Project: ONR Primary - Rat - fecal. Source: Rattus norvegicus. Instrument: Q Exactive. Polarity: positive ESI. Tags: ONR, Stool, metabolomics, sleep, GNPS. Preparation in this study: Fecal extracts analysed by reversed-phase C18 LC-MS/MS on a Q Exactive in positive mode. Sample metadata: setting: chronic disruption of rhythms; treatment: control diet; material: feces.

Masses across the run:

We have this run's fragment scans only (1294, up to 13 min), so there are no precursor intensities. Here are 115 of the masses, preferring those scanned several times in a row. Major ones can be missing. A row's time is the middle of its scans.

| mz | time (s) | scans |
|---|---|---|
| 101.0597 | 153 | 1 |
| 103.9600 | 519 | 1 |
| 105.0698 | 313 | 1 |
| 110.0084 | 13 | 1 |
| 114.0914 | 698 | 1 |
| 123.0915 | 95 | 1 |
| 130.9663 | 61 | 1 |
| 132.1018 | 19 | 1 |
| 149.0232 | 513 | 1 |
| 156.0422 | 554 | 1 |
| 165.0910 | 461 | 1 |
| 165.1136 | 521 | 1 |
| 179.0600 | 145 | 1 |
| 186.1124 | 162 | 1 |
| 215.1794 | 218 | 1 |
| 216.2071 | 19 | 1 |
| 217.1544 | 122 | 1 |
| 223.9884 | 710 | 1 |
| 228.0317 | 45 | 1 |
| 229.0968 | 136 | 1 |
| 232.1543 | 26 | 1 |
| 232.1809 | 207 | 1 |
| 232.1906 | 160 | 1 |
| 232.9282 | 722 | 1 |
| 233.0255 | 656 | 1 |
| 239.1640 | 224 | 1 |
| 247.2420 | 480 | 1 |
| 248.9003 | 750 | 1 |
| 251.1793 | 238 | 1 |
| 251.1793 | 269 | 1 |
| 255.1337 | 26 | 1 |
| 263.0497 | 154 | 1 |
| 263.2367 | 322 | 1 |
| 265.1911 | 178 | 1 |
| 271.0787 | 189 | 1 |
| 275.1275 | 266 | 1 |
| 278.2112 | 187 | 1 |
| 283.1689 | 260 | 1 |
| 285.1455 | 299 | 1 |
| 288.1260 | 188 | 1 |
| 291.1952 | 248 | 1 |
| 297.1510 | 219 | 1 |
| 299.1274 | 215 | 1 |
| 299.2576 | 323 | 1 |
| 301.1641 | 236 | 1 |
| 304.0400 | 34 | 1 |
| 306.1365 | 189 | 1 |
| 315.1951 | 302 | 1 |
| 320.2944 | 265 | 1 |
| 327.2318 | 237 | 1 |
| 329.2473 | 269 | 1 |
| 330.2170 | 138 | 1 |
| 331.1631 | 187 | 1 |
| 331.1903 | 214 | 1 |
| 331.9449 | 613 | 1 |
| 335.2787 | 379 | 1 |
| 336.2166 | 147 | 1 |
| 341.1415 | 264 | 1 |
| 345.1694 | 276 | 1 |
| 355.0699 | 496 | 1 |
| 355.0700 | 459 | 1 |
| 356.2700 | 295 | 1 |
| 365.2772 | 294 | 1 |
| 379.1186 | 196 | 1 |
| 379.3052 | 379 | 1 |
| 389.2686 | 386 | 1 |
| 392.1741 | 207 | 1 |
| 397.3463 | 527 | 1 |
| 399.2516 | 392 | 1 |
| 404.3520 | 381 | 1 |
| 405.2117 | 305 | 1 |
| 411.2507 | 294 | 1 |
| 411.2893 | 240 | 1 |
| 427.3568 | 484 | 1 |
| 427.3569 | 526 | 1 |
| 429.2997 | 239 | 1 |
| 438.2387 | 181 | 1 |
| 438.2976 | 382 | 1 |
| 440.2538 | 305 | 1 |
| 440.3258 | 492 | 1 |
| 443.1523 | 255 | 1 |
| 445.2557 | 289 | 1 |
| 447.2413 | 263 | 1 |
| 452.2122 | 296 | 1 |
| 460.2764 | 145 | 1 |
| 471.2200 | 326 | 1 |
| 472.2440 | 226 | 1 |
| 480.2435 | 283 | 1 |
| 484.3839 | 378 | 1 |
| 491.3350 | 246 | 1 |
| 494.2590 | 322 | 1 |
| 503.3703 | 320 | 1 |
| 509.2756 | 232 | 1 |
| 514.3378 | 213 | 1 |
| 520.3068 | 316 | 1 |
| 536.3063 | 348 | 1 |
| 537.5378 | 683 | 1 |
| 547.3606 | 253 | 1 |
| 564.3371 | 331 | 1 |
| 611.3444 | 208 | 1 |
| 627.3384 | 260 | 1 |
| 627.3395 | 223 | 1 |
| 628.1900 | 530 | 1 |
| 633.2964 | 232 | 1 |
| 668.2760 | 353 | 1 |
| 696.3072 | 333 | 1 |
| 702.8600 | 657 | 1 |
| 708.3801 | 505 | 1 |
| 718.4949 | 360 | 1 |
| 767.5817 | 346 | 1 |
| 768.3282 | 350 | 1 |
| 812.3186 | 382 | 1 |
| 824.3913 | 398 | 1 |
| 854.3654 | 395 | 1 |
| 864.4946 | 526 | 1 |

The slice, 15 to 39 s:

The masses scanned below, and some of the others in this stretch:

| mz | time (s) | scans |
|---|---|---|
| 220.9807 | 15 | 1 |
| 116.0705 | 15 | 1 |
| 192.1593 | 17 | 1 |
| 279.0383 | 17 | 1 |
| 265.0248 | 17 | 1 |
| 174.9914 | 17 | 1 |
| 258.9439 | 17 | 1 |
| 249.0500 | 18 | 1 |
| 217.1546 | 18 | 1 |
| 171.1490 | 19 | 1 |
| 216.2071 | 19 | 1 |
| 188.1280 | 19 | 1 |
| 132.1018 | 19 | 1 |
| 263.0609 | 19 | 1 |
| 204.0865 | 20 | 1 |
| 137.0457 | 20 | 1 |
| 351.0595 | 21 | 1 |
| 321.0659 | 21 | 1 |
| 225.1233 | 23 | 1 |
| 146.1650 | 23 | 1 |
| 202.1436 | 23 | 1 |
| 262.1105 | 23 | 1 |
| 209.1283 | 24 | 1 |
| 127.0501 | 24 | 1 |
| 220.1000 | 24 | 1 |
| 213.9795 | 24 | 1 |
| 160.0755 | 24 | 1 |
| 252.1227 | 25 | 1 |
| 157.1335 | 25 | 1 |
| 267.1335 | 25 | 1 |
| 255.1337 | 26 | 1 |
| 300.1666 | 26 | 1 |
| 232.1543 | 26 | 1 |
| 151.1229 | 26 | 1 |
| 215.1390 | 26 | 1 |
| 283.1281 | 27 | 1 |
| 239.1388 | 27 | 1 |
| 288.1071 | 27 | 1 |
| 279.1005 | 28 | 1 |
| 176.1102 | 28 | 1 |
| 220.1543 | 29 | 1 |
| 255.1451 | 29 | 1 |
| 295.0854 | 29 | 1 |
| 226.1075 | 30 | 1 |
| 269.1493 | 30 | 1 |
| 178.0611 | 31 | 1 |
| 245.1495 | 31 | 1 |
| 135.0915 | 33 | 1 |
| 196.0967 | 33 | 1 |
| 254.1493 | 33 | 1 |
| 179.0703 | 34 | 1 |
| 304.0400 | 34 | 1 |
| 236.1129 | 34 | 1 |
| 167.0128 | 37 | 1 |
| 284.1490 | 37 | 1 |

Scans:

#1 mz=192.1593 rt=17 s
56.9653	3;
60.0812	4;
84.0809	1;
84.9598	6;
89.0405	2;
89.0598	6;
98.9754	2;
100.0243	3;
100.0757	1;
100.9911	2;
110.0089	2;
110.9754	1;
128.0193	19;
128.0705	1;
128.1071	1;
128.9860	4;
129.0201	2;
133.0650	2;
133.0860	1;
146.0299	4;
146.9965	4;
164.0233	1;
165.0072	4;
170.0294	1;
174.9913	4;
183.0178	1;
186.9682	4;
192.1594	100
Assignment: Tentative composition C9H22NO3+.

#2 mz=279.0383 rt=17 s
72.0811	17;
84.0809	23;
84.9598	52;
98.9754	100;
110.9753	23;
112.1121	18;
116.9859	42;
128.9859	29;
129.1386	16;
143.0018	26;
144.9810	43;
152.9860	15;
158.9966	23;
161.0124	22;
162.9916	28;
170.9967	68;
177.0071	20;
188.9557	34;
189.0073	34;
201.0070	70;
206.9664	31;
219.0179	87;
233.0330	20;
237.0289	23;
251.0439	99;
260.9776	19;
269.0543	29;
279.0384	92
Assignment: Probably not a sample metabolite as such: calcium adduct ion, CaC8H15O8+.

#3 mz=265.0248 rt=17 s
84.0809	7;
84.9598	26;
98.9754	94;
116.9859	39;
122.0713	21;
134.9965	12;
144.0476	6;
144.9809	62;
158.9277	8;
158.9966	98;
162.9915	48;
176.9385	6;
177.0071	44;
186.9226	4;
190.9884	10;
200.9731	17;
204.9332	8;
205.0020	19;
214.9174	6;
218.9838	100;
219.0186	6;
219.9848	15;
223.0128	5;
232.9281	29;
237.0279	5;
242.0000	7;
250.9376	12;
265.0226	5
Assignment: Probably not a sample metabolite as such: calcium adduct ion, CaC8H12NO5Na+.

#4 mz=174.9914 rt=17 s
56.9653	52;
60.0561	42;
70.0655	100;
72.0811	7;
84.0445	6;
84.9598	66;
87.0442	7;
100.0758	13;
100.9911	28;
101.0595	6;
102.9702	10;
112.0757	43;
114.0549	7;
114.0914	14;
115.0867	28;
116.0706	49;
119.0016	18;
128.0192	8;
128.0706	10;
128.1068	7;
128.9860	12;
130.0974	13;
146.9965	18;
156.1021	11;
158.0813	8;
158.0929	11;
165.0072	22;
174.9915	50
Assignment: Probably not a sample metabolite as such: calcium adduct ion, CaC4H7O5+.

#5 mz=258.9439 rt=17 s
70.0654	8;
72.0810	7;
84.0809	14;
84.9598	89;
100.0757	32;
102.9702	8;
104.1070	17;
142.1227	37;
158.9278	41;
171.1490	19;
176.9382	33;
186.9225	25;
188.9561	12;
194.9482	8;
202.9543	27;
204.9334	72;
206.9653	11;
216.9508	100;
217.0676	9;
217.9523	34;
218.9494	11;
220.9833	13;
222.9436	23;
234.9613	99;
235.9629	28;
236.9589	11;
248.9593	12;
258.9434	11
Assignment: Reads as inorganic or metal-containing ion.

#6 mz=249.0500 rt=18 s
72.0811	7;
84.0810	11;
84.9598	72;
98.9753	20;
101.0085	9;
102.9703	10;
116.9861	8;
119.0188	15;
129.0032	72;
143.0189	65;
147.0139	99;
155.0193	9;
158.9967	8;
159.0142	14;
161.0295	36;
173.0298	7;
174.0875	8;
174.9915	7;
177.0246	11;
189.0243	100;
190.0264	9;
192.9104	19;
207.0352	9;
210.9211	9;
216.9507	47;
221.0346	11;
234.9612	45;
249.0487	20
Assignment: Low-mass fragments fit 174.0875 C6H12N3O3+.

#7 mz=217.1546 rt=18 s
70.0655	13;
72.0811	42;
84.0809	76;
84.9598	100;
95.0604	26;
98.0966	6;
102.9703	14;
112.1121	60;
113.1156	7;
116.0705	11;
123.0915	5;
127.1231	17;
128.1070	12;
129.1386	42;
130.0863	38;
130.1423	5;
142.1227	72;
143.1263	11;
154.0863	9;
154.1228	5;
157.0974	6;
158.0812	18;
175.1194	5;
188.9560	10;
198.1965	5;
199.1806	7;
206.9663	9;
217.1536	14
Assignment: Tentative composition C10H21N2O3+.
Assigned peaks:
m/z 70.0655 C4H8N+ (C6H13NO3 lost)
m/z 72.0811 C4H10N+ (C6H11NO3 lost)
m/z 84.0809 C5H10N+ (C5H11NO3 lost)
m/z 95.0604 C5H7N2+
m/z 98.0966 C6H12N+ (C4H9NO3 lost)
m/z 112.1121 C7H14N+ (C3H7NO3 lost)
m/z 116.0705 C5H10NO2+ (C5H11NO lost)
m/z 123.0915 C7H11N2+
m/z 127.1231 C7H15N2+ (C3H6O3 lost)
m/z 128.1070 C7H14NO+ (C3H7NO2 lost)
m/z 129.1386 C7H17N2+ (C3H4O3 lost)
m/z 130.0863 C6H12NO2+ (C4H9NO lost)
m/z 142.1227 C8H16NO+ (C2H5NO2 lost)
m/z 154.0863 C8H12NO2+
m/z 154.1228 C9H16NO+ (CH5NO2 lost)
m/z 157.0974 C7H13N2O2+ (C3H8O lost)
m/z 158.0812 C7H12NO3+ (C3H9N lost)
m/z 217.1536 C10H21N2O3+ (precursor)

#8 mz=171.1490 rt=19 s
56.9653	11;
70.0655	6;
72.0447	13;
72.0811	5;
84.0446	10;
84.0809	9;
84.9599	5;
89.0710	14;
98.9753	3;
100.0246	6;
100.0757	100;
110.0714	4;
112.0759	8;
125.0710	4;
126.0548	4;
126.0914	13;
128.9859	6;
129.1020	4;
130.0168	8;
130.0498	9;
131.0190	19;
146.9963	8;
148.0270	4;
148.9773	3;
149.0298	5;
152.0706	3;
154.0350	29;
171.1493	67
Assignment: Likely formula C9H18N2O ([M+H]+, ion C9H19N2O+).
Assigned peaks:
m/z 70.0655 C4H8N+ (C5H11NO lost)
m/z 72.0447 C3H6NO+ (C6H13N lost)
m/z 72.0811 C4H10N+ (C5H9NO lost)
m/z 84.0446 C4H6NO+ (C5H13N lost)
m/z 84.0809 C5H10N+ (C4H9NO lost)
m/z 89.0710 C3H9N2O+ (C6H10 lost)
m/z 100.0757 C5H10NO+ (C4H9N lost)
m/z 112.0759 C6H10NO+ (C3H9N lost)
m/z 126.0914 C7H12NO+ (C2H7N lost)
m/z 129.1020 C6H13N2O+ (C3H6 lost)
m/z 171.1493 C9H19N2O+ (precursor)

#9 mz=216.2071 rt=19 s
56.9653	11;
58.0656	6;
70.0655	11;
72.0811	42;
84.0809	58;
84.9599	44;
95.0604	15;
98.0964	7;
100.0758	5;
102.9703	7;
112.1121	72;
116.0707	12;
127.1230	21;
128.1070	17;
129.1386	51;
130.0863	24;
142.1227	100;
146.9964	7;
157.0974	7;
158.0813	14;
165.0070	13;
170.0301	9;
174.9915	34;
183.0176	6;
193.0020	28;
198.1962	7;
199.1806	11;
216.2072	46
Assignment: Likely formula C11H25N3O ([M+H]+, ion C11H26N3O+).
Chance of each structure for C11H25N3O [M+H]+:
7% CC(=O)CCNCCCCNCCCN (in silico)
4% NCCCNCCCCNCCCC=O (in silico)
89% something else
Assigned peaks:
m/z 58.0656 C3H8N+ (C8H18N2O lost)
m/z 70.0655 C4H8N+ (C7H18N2O lost)
m/z 72.0811 C4H10N+ (C7H16N2O lost)
m/z 84.0809 C5H10N+ (C6H16N2O lost)
m/z 95.0604 C5H7N2+
m/z 98.0964 C6H12N+ (C5H14N2O lost)
m/z 100.0758 C5H10NO+ (C6H16N2 lost)
m/z 112.1121 C7H14N+ (C4H12N2O lost)
m/z 127.1230 C7H15N2+ (C4H11NO lost)
m/z 128.1070 C7H14NO+ (C4H12N2 lost)
m/z 129.1386 C7H17N2+ (C4H9NO lost)
m/z 142.1227 C8H16NO+ (C3H10N2 lost)
m/z 198.1962 C11H24N3+ (H2O lost)
m/z 199.1806 C11H23N2O+ (NH3 lost)
m/z 216.2072 C11H26N3O+ (precursor)

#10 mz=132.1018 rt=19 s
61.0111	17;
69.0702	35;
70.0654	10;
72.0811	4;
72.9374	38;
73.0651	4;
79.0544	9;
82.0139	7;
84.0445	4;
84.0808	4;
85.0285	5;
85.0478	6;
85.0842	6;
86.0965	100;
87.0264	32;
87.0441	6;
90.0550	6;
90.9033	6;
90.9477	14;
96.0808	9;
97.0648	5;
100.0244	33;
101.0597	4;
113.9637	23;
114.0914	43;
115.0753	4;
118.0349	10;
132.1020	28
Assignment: Composition C6H14NO2+; not identified further.
Chance of each structure for C6H13NO2 [M+H]+:
7% Isoleucine, CCC(C)C(N)C(=O)O
3% 2-hydroxyhexanamide, CCCCC(O)C(N)=O
90% something else
Assigned peaks:
m/z 69.0702 C5H9+ (CH5NO2 lost)
m/z 70.0654 C4H8N+ (C2H6O2 lost)
m/z 73.0651 C4H9O+ (C2H5NO lost)
m/z 79.0544 C6H7+ (2 H2O + NH3 lost)
m/z 86.0965 C5H12N+ (CH2O2 lost)
m/z 87.0441 C4H7O2+ (C2H7N lost)
m/z 90.0550 C3H8NO2+ (C3H6 lost)
m/z 96.0808 C6H10N+ (2 H2O lost)
m/z 97.0648 C6H9O+ (H2O + NH3 lost)
m/z 114.0914 C6H12NO+ (H2O lost)
m/z 115.0753 C6H11O2+ (NH3 lost)
m/z 132.1020 C6H14NO2+ (precursor)

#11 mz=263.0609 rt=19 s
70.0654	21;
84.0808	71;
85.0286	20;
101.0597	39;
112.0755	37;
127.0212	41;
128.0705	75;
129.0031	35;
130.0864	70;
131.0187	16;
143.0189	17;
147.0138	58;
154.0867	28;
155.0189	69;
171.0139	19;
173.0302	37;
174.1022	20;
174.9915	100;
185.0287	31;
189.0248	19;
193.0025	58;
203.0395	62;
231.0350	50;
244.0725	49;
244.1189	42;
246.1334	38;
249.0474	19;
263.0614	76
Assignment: Precursor loses CH4O to 231.0350, C2H4O2 to 203.0395, C5H8O4 to 131.0187. Low-mass fragments fit 70.0654 C4H8N+. Possible markers: 70.0654 (proline immonium).

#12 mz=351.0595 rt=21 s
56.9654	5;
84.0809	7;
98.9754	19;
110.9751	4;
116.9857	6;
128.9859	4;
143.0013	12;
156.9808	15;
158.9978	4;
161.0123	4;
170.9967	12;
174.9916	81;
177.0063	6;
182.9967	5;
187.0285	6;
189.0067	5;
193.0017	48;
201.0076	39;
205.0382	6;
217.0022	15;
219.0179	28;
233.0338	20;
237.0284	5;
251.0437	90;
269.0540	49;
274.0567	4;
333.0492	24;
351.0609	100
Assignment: Reads as metal adduct ion.

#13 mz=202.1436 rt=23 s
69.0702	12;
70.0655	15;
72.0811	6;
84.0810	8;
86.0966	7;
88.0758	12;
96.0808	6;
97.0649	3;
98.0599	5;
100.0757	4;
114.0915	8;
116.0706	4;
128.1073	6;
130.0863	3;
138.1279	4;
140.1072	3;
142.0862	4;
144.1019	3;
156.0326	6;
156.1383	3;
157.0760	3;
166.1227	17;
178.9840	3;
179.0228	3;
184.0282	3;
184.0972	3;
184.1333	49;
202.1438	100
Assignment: Likely formula C10H19NO3 ([M+H]+, ion C10H20NO3+).
Assigned peaks:
m/z 69.0702 C5H9+ (C5H11NO3 lost)
m/z 70.0655 C4H8N+ (C6H12O3 lost)
m/z 72.0811 C4H10N+ (C6H10O3 lost)
m/z 84.0810 C5H10N+ (C5H10O3 lost)
m/z 86.0966 C5H12N+ (C5H8O3 lost)
m/z 88.0758 C4H10NO+ (C6H10O2 lost)
m/z 96.0808 C6H10N+ (C4H10O3 lost)
m/z 97.0649 C6H9O+ (C4H11NO2 lost)
m/z 98.0599 C5H8NO+ (C5H12O2 lost)
m/z 100.0757 C5H10NO+ (C5H10O2 lost)
m/z 114.0915 C6H12NO+ (C4H8O2 lost)
m/z 116.0706 C5H10NO2+ (C5H10O lost)
m/z 128.1073 C7H14NO+ (C3H6O2 lost)
m/z 130.0863 C6H12NO2+ (C4H8O lost)
m/z 138.1279 C9H16N+ (CH2O2 + H2O lost)
m/z 140.1072 C8H14NO+ (C2H6O2 lost)
m/z 142.0862 C7H12NO2+ (C3H8O lost)
m/z 144.1019 C7H14NO2+ (C3H6O lost)
m/z 156.1383 C9H18NO+ (CH2O2 lost)
m/z 166.1227 C10H16NO+ (2 H2O lost)
m/z 184.1333 C10H18NO2+ (H2O lost)
m/z 202.1438 C10H20NO3+ (precursor)

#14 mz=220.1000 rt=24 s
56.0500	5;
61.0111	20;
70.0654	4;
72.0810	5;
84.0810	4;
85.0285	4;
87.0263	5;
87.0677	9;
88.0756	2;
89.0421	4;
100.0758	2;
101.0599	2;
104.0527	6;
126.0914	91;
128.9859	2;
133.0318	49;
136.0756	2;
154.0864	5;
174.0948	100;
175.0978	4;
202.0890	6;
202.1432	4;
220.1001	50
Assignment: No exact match. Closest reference: Methionine, CSCCC(N)C(=O)O ([M+H]+ 150.0583), shifted by +70.0419 (+C4H6O). Formula C9H17NO3S, [M+H]+. The link is tentative.
Assigned peaks:
m/z 56.0500 C3H6N+ (C6H12O3S lost)
m/z 61.0111 C2H5S+ (C7H13NO3 lost)
m/z 70.0654 C4H8N+ (C5H10O3S lost)
m/z 85.0285 C4H5O2+ (C5H13NOS lost)
m/z 87.0263 C4H7S+ (C5H11NO3 lost)
m/z 104.0527 C4H10NS+ (C5H8O3 lost)
m/z 126.0914 C7H12NO+ (C2H6O2S lost)
m/z 133.0318 C5H9O2S+ (C4H9NO lost)
m/z 154.0864 C8H12NO2+
m/z 174.0948 C8H16NOS+ (CH2O2 lost)
m/z 220.1001 C9H18NO3S+ (precursor)

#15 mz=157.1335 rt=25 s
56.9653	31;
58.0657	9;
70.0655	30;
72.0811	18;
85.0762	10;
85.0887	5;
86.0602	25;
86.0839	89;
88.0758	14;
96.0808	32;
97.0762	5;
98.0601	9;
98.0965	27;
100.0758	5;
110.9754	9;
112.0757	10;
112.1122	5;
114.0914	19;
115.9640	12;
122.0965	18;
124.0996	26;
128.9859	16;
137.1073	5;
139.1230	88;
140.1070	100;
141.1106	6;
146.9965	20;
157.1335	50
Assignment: Likely formula C8H16N2O ([M+H]+, ion C8H17N2O+).
Assigned peaks:
m/z 58.0657 C3H8N+ (C5H9NO lost)
m/z 70.0655 C4H8N+ (C4H9NO lost)
m/z 72.0811 C4H10N+ (C4H7NO lost)
m/z 85.0762 C4H9N2+ (C4H8O lost)
m/z 86.0602 C4H8NO+ (C4H9N lost)
m/z 88.0758 C4H10NO+ (C4H7N lost)
m/z 96.0808 C6H10N+ (C2H7NO lost)
m/z 97.0762 C5H9N2+ (C3H8O lost)
m/z 98.0601 C5H8NO+ (C3H9N lost)
m/z 98.0965 C6H12N+ (C2H5NO lost)
m/z 100.0758 C5H10NO+ (C3H7N lost)
m/z 112.0757 C6H10NO+ (C2H7N lost)
m/z 112.1122 C7H14N+ (CH3NO lost)
m/z 114.0914 C6H12NO+ (C2H5N lost)
m/z 122.0965 C8H12N+ (H2O + NH3 lost)
m/z 139.1230 C8H15N2+ (H2O lost)
m/z 140.1070 C8H14NO+ (NH3 lost)
m/z 157.1335 C8H17N2O+ (precursor)

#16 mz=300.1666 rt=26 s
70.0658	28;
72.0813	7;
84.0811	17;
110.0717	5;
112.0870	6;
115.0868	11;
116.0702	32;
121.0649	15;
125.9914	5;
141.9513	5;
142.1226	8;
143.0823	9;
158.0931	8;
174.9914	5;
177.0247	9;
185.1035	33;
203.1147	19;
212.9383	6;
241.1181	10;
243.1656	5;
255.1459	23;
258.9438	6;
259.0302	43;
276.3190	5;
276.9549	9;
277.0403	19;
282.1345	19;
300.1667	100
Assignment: Likely formula C12H21N5O4 ([M+H]+, ion C12H22N5O4+). A better scan would help confirm this.
Chance of each structure for C12H21N5O4 [M+H]+:
13% N=C(N)NCCCC(NC=O)C(=O)N1CCCC1C(=O)O (in silico)
87% something else
Assigned peaks:
m/z 70.0658 C4H8N+
m/z 72.0813 C4H10N+
m/z 84.0811 C5H10N+
m/z 110.0717 C5H8N3+ (C7H14N2O4 lost)
m/z 112.0870 C5H10N3+ (C7H12N2O4 lost)
m/z 115.0868 C5H11N2O+ (C7H11N3O3 lost)
m/z 116.0702 C5H10NO2+ (C7H12N4O2 lost)
m/z 121.0649 C8H9O+ (C4H13N5O3 lost)
m/z 142.1226 C8H16NO+ (C4H6N4O3 lost)
m/z 143.0823 C6H11N2O2+ (C6H11N3O2 lost)
m/z 158.0931 C6H12N3O2+ (C6H10N2O2 lost)
m/z 185.1035 C7H13N4O2+ (C5H9NO2 lost)
m/z 203.1147 C7H15N4O3+ (C5H7NO lost)
m/z 241.1181 C11H17N2O4+ (CH5N3 lost)
m/z 255.1459 C11H19N4O3+ (CH3NO lost)
m/z 300.1667 C12H22N5O4+ (precursor)

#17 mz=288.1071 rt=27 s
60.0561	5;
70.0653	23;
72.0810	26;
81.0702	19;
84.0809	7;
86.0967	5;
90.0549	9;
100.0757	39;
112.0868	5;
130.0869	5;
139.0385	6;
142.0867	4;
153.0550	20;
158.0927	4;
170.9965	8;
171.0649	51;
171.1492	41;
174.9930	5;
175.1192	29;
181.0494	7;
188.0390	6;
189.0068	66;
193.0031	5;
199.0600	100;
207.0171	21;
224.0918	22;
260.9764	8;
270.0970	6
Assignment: Likely formula C12H17NO7 ([M+H]+, ion C12H18NO7+).
Assigned peaks:
m/z 70.0653 C4H8N+
m/z 72.0810 C4H10N+
m/z 81.0702 C6H9+
m/z 84.0809 C5H10N+
m/z 86.0967 C5H12N+
m/z 90.0549 C3H8NO2+ (C9H10O5 lost)
m/z 100.0757 C5H10NO+ (C7H8O6 lost)
m/z 130.0869 C6H12NO2+ (C6H6O5 lost)
m/z 139.0385 C7H7O3+ (C5H11NO4 lost)
m/z 142.0867 C7H12NO2+ (C5H6O5 lost)
m/z 153.0550 C8H9O3+ (C4H9NO4 lost)
m/z 171.0649 C8H11O4+ (C4H7NO3 lost)
m/z 181.0494 C9H9O4+ (C3H9NO3 lost)
m/z 199.0600 C9H11O5+ (C3H7NO2 lost)
m/z 224.0918 C11H14NO4+ (CH2O2 + H2O lost)
m/z 270.0970 C12H16NO6+ (H2O lost)

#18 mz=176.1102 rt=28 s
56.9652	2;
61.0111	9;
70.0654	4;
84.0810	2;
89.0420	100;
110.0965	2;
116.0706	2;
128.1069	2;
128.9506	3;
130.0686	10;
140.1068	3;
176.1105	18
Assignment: Likely formula C8H17NOS ([M+H]+, ion C8H18NOS+).
Chance of each structure for C8H17NOS [M+H]+:
15% N-(3-methylsulfanylpropyl)butanamide, CCCC(=O)NCCCSC
10% 3-(3-methylsulfanylpropylamino)cyclobutan-1-ol, CSCCCNC1CC(O)C1
75% something else
Assigned peaks:
m/z 61.0111 C2H5S+ (C6H13NO lost)
m/z 89.0420 C4H9S+ (C4H9NO lost)
m/z 130.0686 C6H12NS+ (C2H6O lost)
m/z 176.1105 C8H18NOS+ (precursor)

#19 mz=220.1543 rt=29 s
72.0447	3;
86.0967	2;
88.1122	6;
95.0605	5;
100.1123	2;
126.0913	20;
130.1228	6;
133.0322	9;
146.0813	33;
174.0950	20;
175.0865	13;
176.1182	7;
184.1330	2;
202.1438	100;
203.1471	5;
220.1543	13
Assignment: Likely formula C10H21NO4 ([M+H]+, ion C10H22NO4+).
Assigned peaks:
m/z 88.1122 C5H14N+ (C5H8O4 lost)
m/z 126.0913 C7H12NO+
m/z 130.1228 C7H16NO+ (C3H6O3 lost)
m/z 146.0813 C6H12NO3+ (C4H10O lost)
m/z 202.1438 C10H20NO3+ (H2O lost)
m/z 220.1543 C10H22NO4+ (precursor)

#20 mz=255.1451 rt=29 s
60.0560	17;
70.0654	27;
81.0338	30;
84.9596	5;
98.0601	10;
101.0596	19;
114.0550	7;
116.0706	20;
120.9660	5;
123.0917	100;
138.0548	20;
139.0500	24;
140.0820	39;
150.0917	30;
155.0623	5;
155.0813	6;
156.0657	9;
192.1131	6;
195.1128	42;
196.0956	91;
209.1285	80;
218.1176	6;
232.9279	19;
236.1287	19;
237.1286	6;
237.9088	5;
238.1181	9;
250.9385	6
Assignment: Composition C11H19N4O3+; not identified further.
Assigned peaks:
m/z 70.0654 C4H8N+ (C7H11N3O3 lost)
m/z 81.0338 C5H5O+ (C6H14N4O2 lost)
m/z 98.0601 C5H8NO+ (C6H11N3O2 lost)
m/z 101.0596 C5H9O2+ (C6H10N4O lost)
m/z 114.0550 C5H8NO2+ (C6H11N3O lost)
m/z 116.0706 C5H10NO2+ (C6H9N3O lost)
m/z 123.0917 C7H11N2+ (C4H8N2O3 lost)
m/z 138.0548 C7H8NO2+ (C4H11N3O lost)
m/z 139.0500 C6H7N2O2+ (C5H12N2O lost)
m/z 140.0820 C6H10N3O+ (C5H9NO2 lost)
m/z 150.0917 C9H12NO+ (C2H7N3O2 lost)
m/z 155.0813 C7H11N2O2+ (C4H8N2O lost)
m/z 156.0657 C7H10NO3+ (C4H9N3 lost)
m/z 192.1131 C10H14N3O+ (CH5NO2 lost)
m/z 195.1128 C10H15N2O2+ (CH4N2O lost)
m/z 196.0956 C8H12N4O2+•
m/z 238.1181 C11H16N3O3+ (NH3 lost)

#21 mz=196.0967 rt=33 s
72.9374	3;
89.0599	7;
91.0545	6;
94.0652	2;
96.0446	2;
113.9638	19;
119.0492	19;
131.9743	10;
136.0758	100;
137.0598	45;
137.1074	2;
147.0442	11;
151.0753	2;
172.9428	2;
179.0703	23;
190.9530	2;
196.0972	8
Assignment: Tentative: Tyrosine methyl ester (C10H13NO3, [M+H]+), Oc1ccc(CC(N)C(=O)OC)cc1, or a close isomer.
Assigned peaks:
m/z 91.0545 C7H7+ (C3H7NO3 lost)
m/z 119.0492 C8H7O+ (C2H7NO2 lost)
m/z 136.0758 C8H10NO+ (C2H4O2 lost)
m/z 137.0598 C8H9O2+ (C2H5NO lost)
m/z 147.0442 C9H7O2+
m/z 151.0753 C9H11O2+ (CH3NO lost)
m/z 179.0703 C10H11O3+ (NH3 lost)
m/z 196.0972 C10H14NO3+ (precursor)

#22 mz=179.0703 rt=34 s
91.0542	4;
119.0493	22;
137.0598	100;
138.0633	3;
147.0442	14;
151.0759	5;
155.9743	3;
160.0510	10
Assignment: Comes out with scan 21, and the two masses fit one molecule, C10H13NO3, as [M+H]+ there and [M+H-NH3]+ here. So this ion is probably C10H11O3+.
Assigned peaks:
m/z 91.0542 C7H7+ (C3H4O3 lost)
m/z 119.0493 C8H7O+ (C2H4O2 lost)
m/z 137.0598 C8H9O2+ (C2H2O lost)
m/z 147.0442 C9H7O2+ (CH4O lost)
m/z 151.0759 C9H11O2+ (CO lost)

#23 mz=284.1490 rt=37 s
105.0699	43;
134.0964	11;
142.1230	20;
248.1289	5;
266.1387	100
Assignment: Likely formula C14H21NO5 ([M+H]+, ion C14H22NO5+).
Chance of each structure for C14H21NO5 [M+H]+:
37% 3,4,5,6-tetrahydroxy-2-(2-phenylethylamino)hexanal, O=CC(NCCc1ccccc1)C(O)C(O)C(O)CO
63% something else
Assigned peaks:
m/z 105.0699 C8H9+ (C6H13NO5 lost)
m/z 134.0964 C9H12N+ (C5H10O5 lost)
m/z 142.1230 C8H16NO+ (C6H6O4 lost)
m/z 248.1289 C14H18NO3+ (2 H2O lost)
m/z 266.1387 C14H20NO4+ (H2O lost)

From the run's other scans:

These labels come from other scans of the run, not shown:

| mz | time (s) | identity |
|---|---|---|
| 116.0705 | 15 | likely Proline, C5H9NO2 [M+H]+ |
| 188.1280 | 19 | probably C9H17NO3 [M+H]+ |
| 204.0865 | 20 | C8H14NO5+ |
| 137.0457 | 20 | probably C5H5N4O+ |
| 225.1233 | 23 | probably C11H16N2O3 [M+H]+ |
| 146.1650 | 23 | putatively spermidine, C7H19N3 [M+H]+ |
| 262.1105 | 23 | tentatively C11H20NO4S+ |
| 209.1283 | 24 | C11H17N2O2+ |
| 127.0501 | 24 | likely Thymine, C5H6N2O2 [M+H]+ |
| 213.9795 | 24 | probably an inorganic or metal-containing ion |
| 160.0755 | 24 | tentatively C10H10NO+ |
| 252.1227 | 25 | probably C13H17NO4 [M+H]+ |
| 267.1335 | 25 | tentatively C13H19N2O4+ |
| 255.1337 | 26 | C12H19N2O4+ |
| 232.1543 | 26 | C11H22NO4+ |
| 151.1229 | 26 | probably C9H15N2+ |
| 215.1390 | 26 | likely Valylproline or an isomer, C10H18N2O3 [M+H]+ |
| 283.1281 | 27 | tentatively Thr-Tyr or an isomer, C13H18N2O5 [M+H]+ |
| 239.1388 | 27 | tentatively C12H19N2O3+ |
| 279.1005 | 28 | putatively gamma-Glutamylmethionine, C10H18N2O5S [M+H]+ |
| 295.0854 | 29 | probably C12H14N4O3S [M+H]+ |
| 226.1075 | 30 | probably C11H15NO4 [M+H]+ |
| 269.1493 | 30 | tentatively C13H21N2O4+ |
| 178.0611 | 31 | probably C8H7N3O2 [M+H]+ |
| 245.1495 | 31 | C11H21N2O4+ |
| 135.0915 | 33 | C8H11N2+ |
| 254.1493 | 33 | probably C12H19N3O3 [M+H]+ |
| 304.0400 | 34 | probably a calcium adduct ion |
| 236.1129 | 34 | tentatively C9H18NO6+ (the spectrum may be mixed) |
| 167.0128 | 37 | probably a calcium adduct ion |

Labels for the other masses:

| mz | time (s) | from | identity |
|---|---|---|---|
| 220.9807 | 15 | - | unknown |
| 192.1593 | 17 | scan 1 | tentatively C9H22NO3+ |
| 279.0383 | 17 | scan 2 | probably a calcium adduct ion |
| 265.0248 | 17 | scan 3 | probably a calcium adduct ion |
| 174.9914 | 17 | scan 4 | probably a calcium adduct ion |
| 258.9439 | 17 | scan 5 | probably an inorganic or metal-containing ion |
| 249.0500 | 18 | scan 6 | unknown |
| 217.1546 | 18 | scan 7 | tentatively C10H21N2O3+ |
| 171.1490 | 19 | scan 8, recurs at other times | probably C9H18N2O [M+H]+ (perhaps background, or a peak's tail) |
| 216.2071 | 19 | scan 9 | probably C11H25N3O [M+H]+ |
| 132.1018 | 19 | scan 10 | C6H14NO2+ |
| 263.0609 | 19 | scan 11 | unknown |
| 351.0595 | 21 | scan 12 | probably a metal adduct ion |
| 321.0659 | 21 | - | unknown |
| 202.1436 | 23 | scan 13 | probably C10H19NO3 [M+H]+ |
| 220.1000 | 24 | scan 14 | probably C9H17NO3S [M+H]+ |
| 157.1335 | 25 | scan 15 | probably C8H16N2O [M+H]+ |
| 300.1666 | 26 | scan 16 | probably C12H21N5O4 [M+H]+ |
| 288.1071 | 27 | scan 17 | probably C12H17NO7 [M+H]+ |
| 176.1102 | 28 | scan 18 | probably C8H17NOS [M+H]+ |
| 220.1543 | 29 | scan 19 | probably C10H21NO4 [M+H]+ |
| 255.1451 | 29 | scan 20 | C11H19N4O3+ |
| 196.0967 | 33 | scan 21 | tentatively Tyrosine methyl ester or an isomer, C10H13NO3 [M+H]+ |
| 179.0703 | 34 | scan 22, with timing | probably [M+H-NH3]+ of the molecule that gives 196.0967 (tentatively Tyrosine methyl ester or an isomer) |
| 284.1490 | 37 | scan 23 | probably C14H21NO5 [M+H]+ |

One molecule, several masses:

- At 33 s, 2 masses probably come from one molecule, tentatively Tyrosine methyl ester or an isomer (C10H13NO3): 196.0967 [M+H]+ and 179.0703 [M+H-NH3]+.